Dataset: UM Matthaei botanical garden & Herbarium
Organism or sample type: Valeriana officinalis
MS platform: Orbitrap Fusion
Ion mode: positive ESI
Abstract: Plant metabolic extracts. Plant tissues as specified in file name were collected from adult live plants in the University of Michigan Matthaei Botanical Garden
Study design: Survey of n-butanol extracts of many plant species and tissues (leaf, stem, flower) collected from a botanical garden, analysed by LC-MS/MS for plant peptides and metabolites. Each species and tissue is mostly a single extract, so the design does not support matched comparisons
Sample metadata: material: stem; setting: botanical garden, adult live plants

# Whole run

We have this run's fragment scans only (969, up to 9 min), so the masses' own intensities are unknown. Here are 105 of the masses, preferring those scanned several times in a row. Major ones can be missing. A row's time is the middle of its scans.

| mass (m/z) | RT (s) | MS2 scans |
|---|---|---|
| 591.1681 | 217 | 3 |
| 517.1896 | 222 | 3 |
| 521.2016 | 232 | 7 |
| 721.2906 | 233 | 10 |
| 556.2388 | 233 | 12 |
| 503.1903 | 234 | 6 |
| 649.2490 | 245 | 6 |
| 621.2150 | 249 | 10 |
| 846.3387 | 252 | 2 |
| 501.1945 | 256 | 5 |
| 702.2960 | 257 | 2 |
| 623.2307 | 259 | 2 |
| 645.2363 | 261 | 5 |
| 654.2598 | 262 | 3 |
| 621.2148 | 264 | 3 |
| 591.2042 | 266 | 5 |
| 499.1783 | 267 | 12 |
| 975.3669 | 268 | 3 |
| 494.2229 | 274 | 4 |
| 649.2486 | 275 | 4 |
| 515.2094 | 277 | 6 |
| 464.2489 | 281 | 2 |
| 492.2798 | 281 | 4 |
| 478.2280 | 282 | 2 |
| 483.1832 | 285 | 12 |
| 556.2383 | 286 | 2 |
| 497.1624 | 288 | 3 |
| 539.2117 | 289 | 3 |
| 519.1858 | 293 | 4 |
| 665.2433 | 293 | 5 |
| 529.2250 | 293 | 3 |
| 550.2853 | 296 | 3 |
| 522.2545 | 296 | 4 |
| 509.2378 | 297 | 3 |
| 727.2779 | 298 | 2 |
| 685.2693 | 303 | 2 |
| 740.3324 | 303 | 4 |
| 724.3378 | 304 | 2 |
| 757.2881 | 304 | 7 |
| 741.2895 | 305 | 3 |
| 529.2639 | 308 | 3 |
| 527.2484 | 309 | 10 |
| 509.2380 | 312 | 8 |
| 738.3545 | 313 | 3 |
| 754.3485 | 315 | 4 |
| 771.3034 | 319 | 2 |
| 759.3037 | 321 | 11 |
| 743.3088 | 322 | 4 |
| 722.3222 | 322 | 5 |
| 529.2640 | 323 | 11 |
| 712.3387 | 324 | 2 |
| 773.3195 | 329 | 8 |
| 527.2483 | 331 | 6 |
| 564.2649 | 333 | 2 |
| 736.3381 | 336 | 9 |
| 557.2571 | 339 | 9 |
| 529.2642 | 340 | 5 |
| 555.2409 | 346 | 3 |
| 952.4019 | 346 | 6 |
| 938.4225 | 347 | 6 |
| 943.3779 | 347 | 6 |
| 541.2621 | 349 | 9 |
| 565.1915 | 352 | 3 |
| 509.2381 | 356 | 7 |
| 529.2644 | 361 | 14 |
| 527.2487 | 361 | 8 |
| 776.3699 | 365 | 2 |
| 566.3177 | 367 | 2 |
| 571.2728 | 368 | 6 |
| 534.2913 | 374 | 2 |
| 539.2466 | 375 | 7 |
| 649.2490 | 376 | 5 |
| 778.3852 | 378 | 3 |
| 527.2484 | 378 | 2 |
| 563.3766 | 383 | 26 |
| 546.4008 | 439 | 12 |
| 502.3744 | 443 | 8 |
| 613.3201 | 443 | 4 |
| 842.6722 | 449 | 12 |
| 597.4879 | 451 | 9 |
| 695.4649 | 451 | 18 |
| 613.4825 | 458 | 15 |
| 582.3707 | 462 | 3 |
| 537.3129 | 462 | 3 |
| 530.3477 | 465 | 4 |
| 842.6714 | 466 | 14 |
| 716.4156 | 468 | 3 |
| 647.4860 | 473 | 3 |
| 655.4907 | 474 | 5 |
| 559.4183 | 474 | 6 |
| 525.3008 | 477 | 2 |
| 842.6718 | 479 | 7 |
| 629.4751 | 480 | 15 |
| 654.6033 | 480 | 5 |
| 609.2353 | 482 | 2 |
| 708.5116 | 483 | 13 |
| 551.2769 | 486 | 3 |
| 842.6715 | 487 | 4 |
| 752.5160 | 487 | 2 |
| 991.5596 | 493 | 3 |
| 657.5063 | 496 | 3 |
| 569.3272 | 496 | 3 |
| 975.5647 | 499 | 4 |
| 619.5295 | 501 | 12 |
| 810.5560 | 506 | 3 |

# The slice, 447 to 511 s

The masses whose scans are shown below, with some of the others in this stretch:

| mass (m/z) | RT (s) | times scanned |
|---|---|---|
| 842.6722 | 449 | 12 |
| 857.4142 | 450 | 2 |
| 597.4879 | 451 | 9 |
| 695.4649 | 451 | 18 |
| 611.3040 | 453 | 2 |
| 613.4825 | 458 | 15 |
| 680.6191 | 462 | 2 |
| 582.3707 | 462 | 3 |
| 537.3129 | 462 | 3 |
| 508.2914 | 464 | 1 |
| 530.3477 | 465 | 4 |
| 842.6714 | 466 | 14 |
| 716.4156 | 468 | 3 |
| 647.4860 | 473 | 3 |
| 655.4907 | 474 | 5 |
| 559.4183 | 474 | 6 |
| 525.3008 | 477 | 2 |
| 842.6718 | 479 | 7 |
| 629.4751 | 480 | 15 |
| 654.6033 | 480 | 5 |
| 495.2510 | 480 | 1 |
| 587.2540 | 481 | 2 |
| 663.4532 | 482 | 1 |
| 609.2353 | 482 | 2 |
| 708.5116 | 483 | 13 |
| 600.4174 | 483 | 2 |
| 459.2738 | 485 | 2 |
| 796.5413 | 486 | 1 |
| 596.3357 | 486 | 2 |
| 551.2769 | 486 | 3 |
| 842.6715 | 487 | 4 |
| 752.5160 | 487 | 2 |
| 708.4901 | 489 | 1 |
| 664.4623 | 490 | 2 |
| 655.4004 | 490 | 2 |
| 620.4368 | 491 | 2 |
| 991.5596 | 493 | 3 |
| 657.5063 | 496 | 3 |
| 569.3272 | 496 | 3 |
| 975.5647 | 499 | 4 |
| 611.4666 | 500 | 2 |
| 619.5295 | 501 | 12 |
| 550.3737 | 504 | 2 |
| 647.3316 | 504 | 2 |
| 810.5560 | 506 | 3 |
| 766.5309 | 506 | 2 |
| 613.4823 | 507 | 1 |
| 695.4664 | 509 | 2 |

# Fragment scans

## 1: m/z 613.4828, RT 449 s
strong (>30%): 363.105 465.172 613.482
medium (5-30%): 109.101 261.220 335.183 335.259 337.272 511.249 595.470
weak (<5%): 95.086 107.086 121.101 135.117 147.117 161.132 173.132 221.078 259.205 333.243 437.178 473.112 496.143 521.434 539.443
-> Ion formula probably C39H65O5+.

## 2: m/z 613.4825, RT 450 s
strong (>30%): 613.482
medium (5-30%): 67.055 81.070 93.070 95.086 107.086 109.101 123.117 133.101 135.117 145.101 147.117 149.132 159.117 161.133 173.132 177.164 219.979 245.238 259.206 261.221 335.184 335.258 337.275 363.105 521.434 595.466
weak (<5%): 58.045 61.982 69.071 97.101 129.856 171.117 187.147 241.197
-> Ion C39H65O5+, likely [M+H]+ of C39H64O5; structure open. Estimated probability 0.92.
Annotated peaks:
  67.055 C5H7+
  69.071 C5H9+
  81.070 C6H9+
  93.070 C7H9+
  95.086 C7H11+
  97.101 C7H13+
  107.086 C8H11+
  109.101 C8H13+
  123.117 C9H15+
  133.101 C10H13+
  135.117 C10H15+
  145.101 C11H13+
  147.117 C11H15+
  149.132 C11H17+
  159.117 C12H15+
  161.133 C12H17+
  171.117 C13H15+
  173.132 C13H17+
  177.164 C13H21+
  259.206 C18H27O+
  261.221 C18H29O+
  335.184 C19H27O5+
  335.258 C21H35O3+
  337.275 C21H37O3+
  521.434 C36H57O2+ loss of C3H8O3
  613.482 C39H65O5+ (precursor)

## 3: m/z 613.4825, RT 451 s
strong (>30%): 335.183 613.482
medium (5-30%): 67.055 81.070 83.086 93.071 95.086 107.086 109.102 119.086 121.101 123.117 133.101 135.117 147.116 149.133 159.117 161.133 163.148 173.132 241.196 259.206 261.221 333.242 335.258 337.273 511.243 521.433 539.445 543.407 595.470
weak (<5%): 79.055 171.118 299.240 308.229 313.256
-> The ion is C39H65O5+. Estimated probability 1.00. Likely class: Glycerolipids.
Annotated peaks:
  67.055 C5H7+
  79.055 C6H7+
  81.070 C6H9+
  83.086 C6H11+
  93.071 C7H9+
  95.086 C7H11+
  107.086 C8H11+
  109.102 C8H13+
  119.086 C9H11+
  121.101 C9H13+
  123.117 C9H15+
  133.101 C10H13+
  135.117 C10H15+
  147.116 C11H15+
  149.133 C11H17+
  159.117 C12H15+
  161.133 C12H17+
  163.148 C12H19+
  171.118 C13H15+
  173.132 C13H17+
  241.196 C18H25+
  259.206 C18H27O+
  261.221 C18H29O+
  333.242 C21H33O3+
  335.258 C21H35O3+
  337.273 C21H37O3+
  521.433 C36H57O2+ loss of C3H8O3
  539.445 C36H59O3+ loss of C3H6O2
  543.407 C34H55O5+ loss of C5H10
  595.470 C39H63O4+ loss of H2O
  613.482 C39H65O5+ (precursor)

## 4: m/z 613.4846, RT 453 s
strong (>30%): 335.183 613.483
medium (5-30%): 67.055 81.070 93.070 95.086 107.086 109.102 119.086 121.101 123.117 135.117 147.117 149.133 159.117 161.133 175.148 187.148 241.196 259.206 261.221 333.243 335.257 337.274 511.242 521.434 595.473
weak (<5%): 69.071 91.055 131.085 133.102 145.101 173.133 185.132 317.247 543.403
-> The ion is C39H65O5+. Estimated probability 1.00. Likely class: Glycerolipids.
Annotated peaks:
  67.055 C5H7+
  69.071 C5H9+
  81.070 C6H9+
  91.055 C7H7+
  93.070 C7H9+
  95.086 C7H11+
  107.086 C8H11+
  109.102 C8H13+
  119.086 C9H11+
  121.101 C9H13+
  123.117 C9H15+
  131.085 C10H11+
  133.102 C10H13+
  135.117 C10H15+
  145.101 C11H13+
  147.117 C11H15+
  149.133 C11H17+
  159.117 C12H15+
  161.133 C12H17+
  173.133 C13H17+
  175.148 C13H19+
  185.132 C14H17+
  187.148 C14H19+
  241.196 C18H25+
  259.206 C18H27O+
  261.221 C18H29O+
  317.247 C21H33O2+
  333.243 C21H33O3+
  335.257 C21H35O3+
  337.274 C21H37O3+
  521.434 C36H57O2+ loss of C3H8O3
  543.403 C34H55O5+ loss of C5H10
  595.473 C39H63O4+ loss of H2O
  613.483 C39H65O5+ (precursor)

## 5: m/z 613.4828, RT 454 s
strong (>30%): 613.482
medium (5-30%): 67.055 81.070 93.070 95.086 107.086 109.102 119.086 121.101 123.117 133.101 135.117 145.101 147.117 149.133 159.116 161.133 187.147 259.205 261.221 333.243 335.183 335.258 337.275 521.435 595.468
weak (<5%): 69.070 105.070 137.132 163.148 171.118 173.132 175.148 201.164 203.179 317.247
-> The ion is C39H65O5+. Estimated probability 1.00. Likely class: Glycerolipids.
Annotated peaks:
  67.055 C5H7+
  69.070 C5H9+
  81.070 C6H9+
  93.070 C7H9+
  95.086 C7H11+
  105.070 C8H9+
  107.086 C8H11+
  109.102 C8H13+
  119.086 C9H11+
  121.101 C9H13+
  123.117 C9H15+
  133.101 C10H13+
  135.117 C10H15+
  137.132 C10H17+
  145.101 C11H13+
  147.117 C11H15+
  149.133 C11H17+
  159.116 C12H15+
  161.133 C12H17+
  163.148 C12H19+
  171.118 C13H15+
  173.132 C13H17+
  175.148 C13H19+
  187.147 C14H19+
  201.164 C15H21+
  203.179 C15H23+
  259.205 C18H27O+
  261.221 C18H29O+
  317.247 C21H33O2+
  333.243 C21H33O3+
  335.258 C21H35O3+
  337.275 C21H37O3+
  521.435 C36H57O2+ loss of C3H8O3
  613.482 C39H65O5+ (precursor)

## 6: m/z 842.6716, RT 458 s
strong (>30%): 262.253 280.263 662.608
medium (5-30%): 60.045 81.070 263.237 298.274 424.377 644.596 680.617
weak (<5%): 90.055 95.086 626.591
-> Probably HexCer 42:2;O4, C48H91NO10, as [M+H]+. Estimated probability 0.70.
Annotated peaks:
  60.045 C2H6NO+
  81.070 C6H9+
  90.055 C3H8NO2+
  95.086 C7H11+
  262.253 C18H32N+
  263.237 C18H31O+
  280.263 C18H34NO+
  298.274 C18H36NO2+
  424.377 C26H50NO3+
  662.608 C42H80NO4+
  680.617 C42H82NO5+

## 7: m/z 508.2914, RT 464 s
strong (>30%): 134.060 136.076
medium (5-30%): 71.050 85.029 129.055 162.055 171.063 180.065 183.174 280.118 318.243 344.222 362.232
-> Ion C27H42NO8+, likely [M+H]+ of C27H41NO8; structure open. Estimated probability 0.93.
Annotated peaks:
  71.050 C4H7O+
  85.029 C4H5O2+
  129.055 C6H9O3+
  134.060 C8H8NO+
  136.076 C8H10NO+
  162.055 C9H8NO2+
  180.065 C9H10NO3+
  183.174 C12H23O+
  280.118 C14H18NO5+
  318.243 C20H32NO2+
  344.222 C21H30NO3+
  362.232 C21H32NO4+
Structure candidates for C27H41NO8 [M+H]+, most likely first:
  CCCCCCCCCCCC(=O)NC(=Cc1ccc(OC2OC(C)C(O)C(O)C2O)cc1)C(=O)O (in silico): 0.19
  none of these: 0.81

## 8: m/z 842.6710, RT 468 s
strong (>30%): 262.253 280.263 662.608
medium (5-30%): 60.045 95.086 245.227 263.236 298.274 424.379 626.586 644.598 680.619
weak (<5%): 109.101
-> Probably HexCer 42:2;O4, C48H91NO10, as [M+H]+. Estimated probability 0.71.
Annotated peaks:
  60.045 C2H6NO+
  95.086 C7H11+
  109.101 C8H13+
  245.227 C18H29+
  262.253 C18H32N+
  263.236 C18H31O+
  280.263 C18H34NO+
  298.274 C18H36NO2+
  424.379 C26H50NO3+
  644.598 C42H78NO3+
  662.608 C42H80NO4+
  680.619 C42H82NO5+

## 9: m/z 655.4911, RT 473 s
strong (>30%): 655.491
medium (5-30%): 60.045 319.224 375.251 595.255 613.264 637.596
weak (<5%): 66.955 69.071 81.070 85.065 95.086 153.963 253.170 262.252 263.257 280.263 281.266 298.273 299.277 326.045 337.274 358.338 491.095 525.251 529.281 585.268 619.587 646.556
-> Ion formula probably C39H68NaO6+.

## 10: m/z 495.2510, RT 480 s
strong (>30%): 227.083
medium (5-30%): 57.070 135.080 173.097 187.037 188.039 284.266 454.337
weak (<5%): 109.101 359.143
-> Ion C27H40ClO6+, likely [M+H]+ of C27H39ClO6; structure open. Estimated probability 0.89. Likely class: Benzene and substituted derivatives. A better scan would help confirm this.
Annotated peaks:
  57.070 C4H9+
  109.101 C8H13+
  135.080 C9H11O+
  173.097 C12H13O+
  187.037 C5H12ClO5+
  227.083 C12H16ClO2+
Structure candidates for C27H39ClO6 [M+H]+, most likely first:
  CCCCOCCOCC(O)COc1ccc(C(C)(C)c2ccc(OCC(O)CCl)cc2)cc1 (in silico): 0.18
  none of these: 0.82

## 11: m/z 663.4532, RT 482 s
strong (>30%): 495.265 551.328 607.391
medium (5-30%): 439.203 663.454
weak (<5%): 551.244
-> Level 2: Tris(2,4-di-tert-butylphenyl)phosphate | C42H63O4P | [M+H]+ | CC(C)(C)c1ccc(OP(=O)(Oc2ccc(C(C)(C)C)cc2C(C)(C)C)Oc2ccc(C(C)(C)C)cc2C(C)(C)C)c(C(C)(C)C)c1. Compound class: Organic acids and derivatives / Organic phosphoric acids and derivatives.
Annotated peaks:
  439.203 C26H32O4P+
  495.265 C30H40O4P+
  551.328 C34H48O4P+
  607.391 C38H56O4P+ loss of C4H8
  663.454 C42H64O4P+ (precursor)

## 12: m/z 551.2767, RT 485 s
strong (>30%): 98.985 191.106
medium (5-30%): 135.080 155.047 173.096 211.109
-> The ion is C29H44O8P+. Estimated probability 0.91.
Annotated peaks:
  98.985 H4O4P+
  135.080 C9H11O+
  155.047 C4H12O4P+
  173.096 C12H13O+
  191.106 C12H15O2+
  211.109 C8H20O4P+

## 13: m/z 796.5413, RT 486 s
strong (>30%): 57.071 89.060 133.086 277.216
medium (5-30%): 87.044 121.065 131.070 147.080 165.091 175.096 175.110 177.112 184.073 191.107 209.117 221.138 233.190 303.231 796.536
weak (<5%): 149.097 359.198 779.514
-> Ion C40H78NO14+, likely [M+NH4]+ of C40H74O14; structure open. Estimated probability 0.97. Likely class: Benzene and substituted derivatives.
Annotated peaks:
  57.071 C4H9+
  87.044 C4H7O2+
  89.060 C4H9O2+
  121.065 C8H9O+
  131.070 C6H11O3+
  133.086 C6H13O3+
  147.080 C10H11O+
  149.097 C10H13O+
  165.091 C10H13O2+
  175.096 C8H15O4+
  177.112 C8H17O4+
  191.107 C12H15O2+
  209.117 C12H17O3+
  221.138 C10H21O5+
  233.190 C16H25O+
  277.216 C18H29O2+
  303.231 C20H31O2+
  779.514 C40H75O14+ loss of NH3
  796.536 C40H78NO14+ (precursor)
Structure candidates for C40H74O14 [M+NH4]+, most likely first:
  Triton X-100.13, CC(C)(C)CC(C)(C)c1ccc(OCCOCCOCCOCCOCCOCCOCCOCCOCCOCCOCCOCCOCCO)cc1: 0.48
  CCCCCCCCc1ccc(OCCOCCOCCOCCOCCOCCOCCOCCOCCOCCOCCOCCOCCO)cc1: 0.15
  none of these: 0.37

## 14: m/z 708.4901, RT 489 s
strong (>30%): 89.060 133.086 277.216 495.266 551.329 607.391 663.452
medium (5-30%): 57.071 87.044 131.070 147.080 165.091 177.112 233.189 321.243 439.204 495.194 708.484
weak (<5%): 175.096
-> The ion is C36H70NO12+. Estimated probability 0.93. Likely class: Benzene and substituted derivatives.
Annotated peaks:
  57.071 C4H9+
  87.044 C4H7O2+
  89.060 C4H9O2+
  131.070 C6H11O3+
  133.086 C6H13O3+
  147.080 C10H11O+
  165.091 C10H13O2+
  175.096 C8H15O4+
  177.112 C8H17O4+
  233.189 C16H25O+
  277.216 C18H29O2+
  321.243 C20H33O3+
  708.484 C36H70NO12+ (precursor)

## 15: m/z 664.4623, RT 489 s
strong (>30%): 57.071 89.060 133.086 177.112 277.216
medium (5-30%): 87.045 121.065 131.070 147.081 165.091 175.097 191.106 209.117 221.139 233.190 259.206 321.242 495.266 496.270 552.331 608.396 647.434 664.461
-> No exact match. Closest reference: Nonoxynol-9, CCCCCCCCCc1ccc(OCCOCCOCCOCCOCCOCCOCCOCCOCCO)cc1 ([M+NH4]+ 634.4525), shifted by +30.0106 (+CH2O). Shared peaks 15, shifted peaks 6. Formula C34H62O11, [M+NH4]+. Treat the relationship as a lead only.
Annotated peaks:
  57.071 C4H9+
  87.045 C4H7O2+
  89.060 C4H9O2+
  121.065 C8H9O+
  131.070 C6H11O3+
  133.086 C6H13O3+
  147.081 C10H11O+
  165.091 C10H13O2+
  175.097 C8H15O4+
  177.112 C8H17O4+
  191.106 C12H15O2+
  209.117 C12H17O3+
  221.139 C10H21O5+
  277.216 C18H29O2+
  321.242 C20H33O3+
  647.434 C34H63O11+ loss of NH3
  664.461 C34H66NO11+ (precursor)

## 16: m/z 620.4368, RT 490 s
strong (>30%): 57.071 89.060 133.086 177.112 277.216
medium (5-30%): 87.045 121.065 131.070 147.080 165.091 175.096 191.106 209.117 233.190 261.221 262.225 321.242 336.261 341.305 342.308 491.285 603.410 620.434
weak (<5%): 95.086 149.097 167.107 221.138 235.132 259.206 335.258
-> Level 3: related to the [M+NH4]+ ion of Nonoxynol-9, CCCCCCCCCc1ccc(OCCOCCOCCOCCOCCOCCOCCOCCOCCO)cc1, with -CH2 (-14.0157 Da). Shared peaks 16, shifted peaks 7. Likely C32H58O10, observed as [M+NH4]+. Likely change: one CH2 fewer (demethylated form or lower homolog). The formula is firmer than the structure.
Annotated peaks:
  57.071 C4H9+
  87.045 C4H7O2+
  89.060 C4H9O2+
  121.065 C8H9O+
  131.070 C6H11O3+
  133.086 C6H13O3+
  147.080 C10H11O+
  149.097 C10H13O+
  165.091 C10H13O2+
  175.096 C8H15O4+
  177.112 C8H17O4+
  191.106 C12H15O2+
  209.117 C12H17O3+
  221.138 C10H21O5+
  233.190 C16H25O+
  259.206 C18H27O+
  277.216 C18H29O2+
  321.242 C20H33O3+
  335.258 C21H35O3+
  491.285 C24H43O10+
  603.410 C32H59O10+ loss of NH3
  620.434 C32H62NO10+ (precursor)

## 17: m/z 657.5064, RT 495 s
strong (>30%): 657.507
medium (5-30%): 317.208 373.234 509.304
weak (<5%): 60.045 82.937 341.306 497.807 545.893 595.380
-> Ion formula probably C39H70NaO6+.
Annotated peaks:
  317.208 C18H30NaO3+
  341.306 C21H41O3+
  373.234 C21H34NaO4+
  657.507 C39H70NaO6+ (precursor)

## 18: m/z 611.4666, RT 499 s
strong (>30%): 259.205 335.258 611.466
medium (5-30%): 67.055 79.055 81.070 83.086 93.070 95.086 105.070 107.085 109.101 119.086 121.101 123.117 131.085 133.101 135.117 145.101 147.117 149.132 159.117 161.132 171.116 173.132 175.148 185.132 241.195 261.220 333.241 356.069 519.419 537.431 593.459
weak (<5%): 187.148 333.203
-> The ion is C39H63O5+. Estimated probability 0.99.
Annotated peaks:
  67.055 C5H7+
  79.055 C6H7+
  81.070 C6H9+
  83.086 C6H11+
  93.070 C7H9+
  95.086 C7H11+
  105.070 C8H9+
  107.085 C8H11+
  109.101 C8H13+
  119.086 C9H11+
  121.101 C9H13+
  123.117 C9H15+
  131.085 C10H11+
  133.101 C10H13+
  135.117 C10H15+
  145.101 C11H13+
  147.117 C11H15+
  149.132 C11H17+
  159.117 C12H15+
  161.132 C12H17+
  171.116 C13H15+
  173.132 C13H17+
  175.148 C13H19+
  185.132 C14H17+
  187.148 C14H19+
  241.195 C18H25+
  259.205 C18H27O+
  261.220 C18H29O+
  335.258 C21H35O3+
  519.419 C36H55O2+ loss of C3H8O3
  537.431 C36H57O3+ loss of C3H6O2
  593.459 C39H61O4+ loss of H2O
  611.466 C39H63O5+ (precursor)

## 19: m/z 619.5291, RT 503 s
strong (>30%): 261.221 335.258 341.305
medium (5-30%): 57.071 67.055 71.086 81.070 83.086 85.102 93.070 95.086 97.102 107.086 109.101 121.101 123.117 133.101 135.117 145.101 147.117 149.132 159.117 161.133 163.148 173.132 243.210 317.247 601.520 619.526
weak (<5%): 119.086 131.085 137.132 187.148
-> Ion C39H71O5+, likely [M+H]+ of C39H70O5; structure open. Estimated probability 1.00. Likely class: Glycerolipids.
Annotated peaks:
  57.071 C4H9+
  67.055 C5H7+
  71.086 C5H11+
  81.070 C6H9+
  83.086 C6H11+
  85.102 C6H13+
  93.070 C7H9+
  95.086 C7H11+
  97.102 C7H13+
  107.086 C8H11+
  109.101 C8H13+
  119.086 C9H11+
  121.101 C9H13+
  123.117 C9H15+
  131.085 C10H11+
  133.101 C10H13+
  135.117 C10H15+
  137.132 C10H17+
  145.101 C11H13+
  147.117 C11H15+
  149.132 C11H17+
  159.117 C12H15+
  161.133 C12H17+
  163.148 C12H19+
  173.132 C13H17+
  187.148 C14H19+
  243.210 C18H27+
  261.221 C18H29O+
  317.247 C21H33O2+
  335.258 C21H35O3+
  341.305 C21H41O3+
  601.520 C39H69O4+ loss of H2O
  619.526 C39H71O5+ (precursor)

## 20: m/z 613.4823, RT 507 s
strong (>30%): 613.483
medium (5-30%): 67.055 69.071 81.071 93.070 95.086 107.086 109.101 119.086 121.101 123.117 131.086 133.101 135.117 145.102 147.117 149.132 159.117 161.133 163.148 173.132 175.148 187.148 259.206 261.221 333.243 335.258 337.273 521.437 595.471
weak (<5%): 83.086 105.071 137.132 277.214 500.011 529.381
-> Ion C39H65O5+, likely [M+H]+ of C39H64O5; structure open. Estimated probability 0.96. Likely class: Glycerolipids.
Annotated peaks:
  67.055 C5H7+
  69.071 C5H9+
  81.071 C6H9+
  83.086 C6H11+
  93.070 C7H9+
  95.086 C7H11+
  105.071 C8H9+
  107.086 C8H11+
  109.101 C8H13+
  119.086 C9H11+
  121.101 C9H13+
  123.117 C9H15+
  131.086 C10H11+
  133.101 C10H13+
  135.117 C10H15+
  137.132 C10H17+
  145.102 C11H13+
  147.117 C11H15+
  149.132 C11H17+
  159.117 C12H15+
  161.133 C12H17+
  163.148 C12H19+
  173.132 C13H17+
  175.148 C13H19+
  187.148 C14H19+
  259.206 C18H27O+
  261.221 C18H29O+
  333.243 C21H33O3+
  335.258 C21H35O3+
  337.273 C21H37O3+
  521.437 C36H57O2+ loss of C3H8O3
  595.471 C39H63O4+ loss of H2O
  613.483 C39H65O5+ (precursor)

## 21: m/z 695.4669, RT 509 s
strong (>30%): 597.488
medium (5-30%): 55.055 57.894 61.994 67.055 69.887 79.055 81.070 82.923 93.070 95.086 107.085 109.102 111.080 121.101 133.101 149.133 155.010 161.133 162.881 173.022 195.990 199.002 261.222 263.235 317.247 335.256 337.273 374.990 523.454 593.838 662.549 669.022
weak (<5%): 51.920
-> Ion C39H68O8P+, likely [M+H]+ of C39H67O8P; structure open. Estimated probability 0.94. Likely class: Glycerophospholipids.
Annotated peaks:
  55.055 C4H7+
  67.055 C5H7+
  79.055 C6H7+
  81.070 C6H9+
  93.070 C7H9+
  95.086 C7H11+
  107.085 C8H11+
  109.102 C8H13+
  111.080 C7H11O+
  121.101 C9H13+
  133.101 C10H13+
  149.133 C11H17+
  155.010 C3H8O5P+
  161.133 C12H17+
  173.022 C3H10O6P+
  261.222 C18H29O+
  317.247 C21H33O2+
  337.273 C21H37O3+
  597.488 C39H65O4+ loss of H3PO4

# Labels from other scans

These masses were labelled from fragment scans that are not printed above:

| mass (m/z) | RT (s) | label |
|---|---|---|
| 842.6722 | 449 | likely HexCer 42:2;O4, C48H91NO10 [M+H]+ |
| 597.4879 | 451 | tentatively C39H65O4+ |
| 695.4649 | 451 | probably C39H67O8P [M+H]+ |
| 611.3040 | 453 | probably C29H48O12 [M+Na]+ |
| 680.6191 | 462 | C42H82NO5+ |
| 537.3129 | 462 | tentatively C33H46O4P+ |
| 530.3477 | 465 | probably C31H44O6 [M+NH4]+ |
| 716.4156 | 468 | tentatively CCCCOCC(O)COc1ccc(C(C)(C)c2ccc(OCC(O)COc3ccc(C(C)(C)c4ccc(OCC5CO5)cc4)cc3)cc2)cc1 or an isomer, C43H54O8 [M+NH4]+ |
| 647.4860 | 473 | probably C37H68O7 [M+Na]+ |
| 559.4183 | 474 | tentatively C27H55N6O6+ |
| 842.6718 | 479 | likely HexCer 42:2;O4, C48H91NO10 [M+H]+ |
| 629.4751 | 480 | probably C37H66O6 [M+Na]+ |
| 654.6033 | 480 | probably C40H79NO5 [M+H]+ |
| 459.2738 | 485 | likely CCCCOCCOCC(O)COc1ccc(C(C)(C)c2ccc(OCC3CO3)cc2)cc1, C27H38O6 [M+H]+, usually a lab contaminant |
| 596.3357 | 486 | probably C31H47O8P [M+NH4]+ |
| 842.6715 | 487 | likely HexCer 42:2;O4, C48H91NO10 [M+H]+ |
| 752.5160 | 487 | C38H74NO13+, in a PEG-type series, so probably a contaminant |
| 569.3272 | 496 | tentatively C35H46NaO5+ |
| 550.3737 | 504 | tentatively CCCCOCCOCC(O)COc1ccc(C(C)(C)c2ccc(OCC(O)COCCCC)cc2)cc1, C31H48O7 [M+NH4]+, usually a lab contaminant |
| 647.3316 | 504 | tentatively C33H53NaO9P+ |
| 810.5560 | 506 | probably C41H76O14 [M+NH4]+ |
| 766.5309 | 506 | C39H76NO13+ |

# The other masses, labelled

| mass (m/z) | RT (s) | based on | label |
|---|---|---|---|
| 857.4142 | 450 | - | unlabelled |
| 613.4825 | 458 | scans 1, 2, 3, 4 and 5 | probably C39H64O5 [M+H]+ |
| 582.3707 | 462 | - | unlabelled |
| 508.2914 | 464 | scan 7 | probably C27H41NO8 [M+H]+ |
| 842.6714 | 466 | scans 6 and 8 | likely HexCer 42:2;O4, C48H91NO10 [M+H]+ |
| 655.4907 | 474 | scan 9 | tentatively C39H68NaO6+ |
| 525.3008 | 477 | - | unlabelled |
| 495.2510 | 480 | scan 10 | probably C27H39ClO6 [M+H]+ |
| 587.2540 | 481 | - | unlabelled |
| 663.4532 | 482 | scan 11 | putatively Tris(2,4-di-tert-butylphenyl)phosphate, C42H63O4P [M+H]+, usually a lab contaminant |
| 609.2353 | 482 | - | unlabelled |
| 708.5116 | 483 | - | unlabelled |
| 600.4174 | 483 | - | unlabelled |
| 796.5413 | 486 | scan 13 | probably C40H74O14 [M+NH4]+, in a PEG-type series, so probably a contaminant |
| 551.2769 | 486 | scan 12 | C29H44O8P+ |
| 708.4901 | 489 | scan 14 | C36H70NO12+, in a PEG-type series, so probably a contaminant |
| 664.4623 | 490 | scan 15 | probably C34H62O11 [M+NH4]+, in a PEG-type series, so probably a contaminant |
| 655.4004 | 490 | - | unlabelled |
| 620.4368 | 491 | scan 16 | probably C32H58O10 [M+NH4]+, in a PEG-type series, so probably a contaminant |
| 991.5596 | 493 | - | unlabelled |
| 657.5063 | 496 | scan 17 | tentatively C39H70NaO6+ |
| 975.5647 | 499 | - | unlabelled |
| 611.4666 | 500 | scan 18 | C39H63O5+ |
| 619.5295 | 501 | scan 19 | probably C39H70O5 [M+H]+ |
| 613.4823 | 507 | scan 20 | probably C39H64O5 [M+H]+ |
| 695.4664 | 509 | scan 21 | probably C39H67O8P [M+H]+ |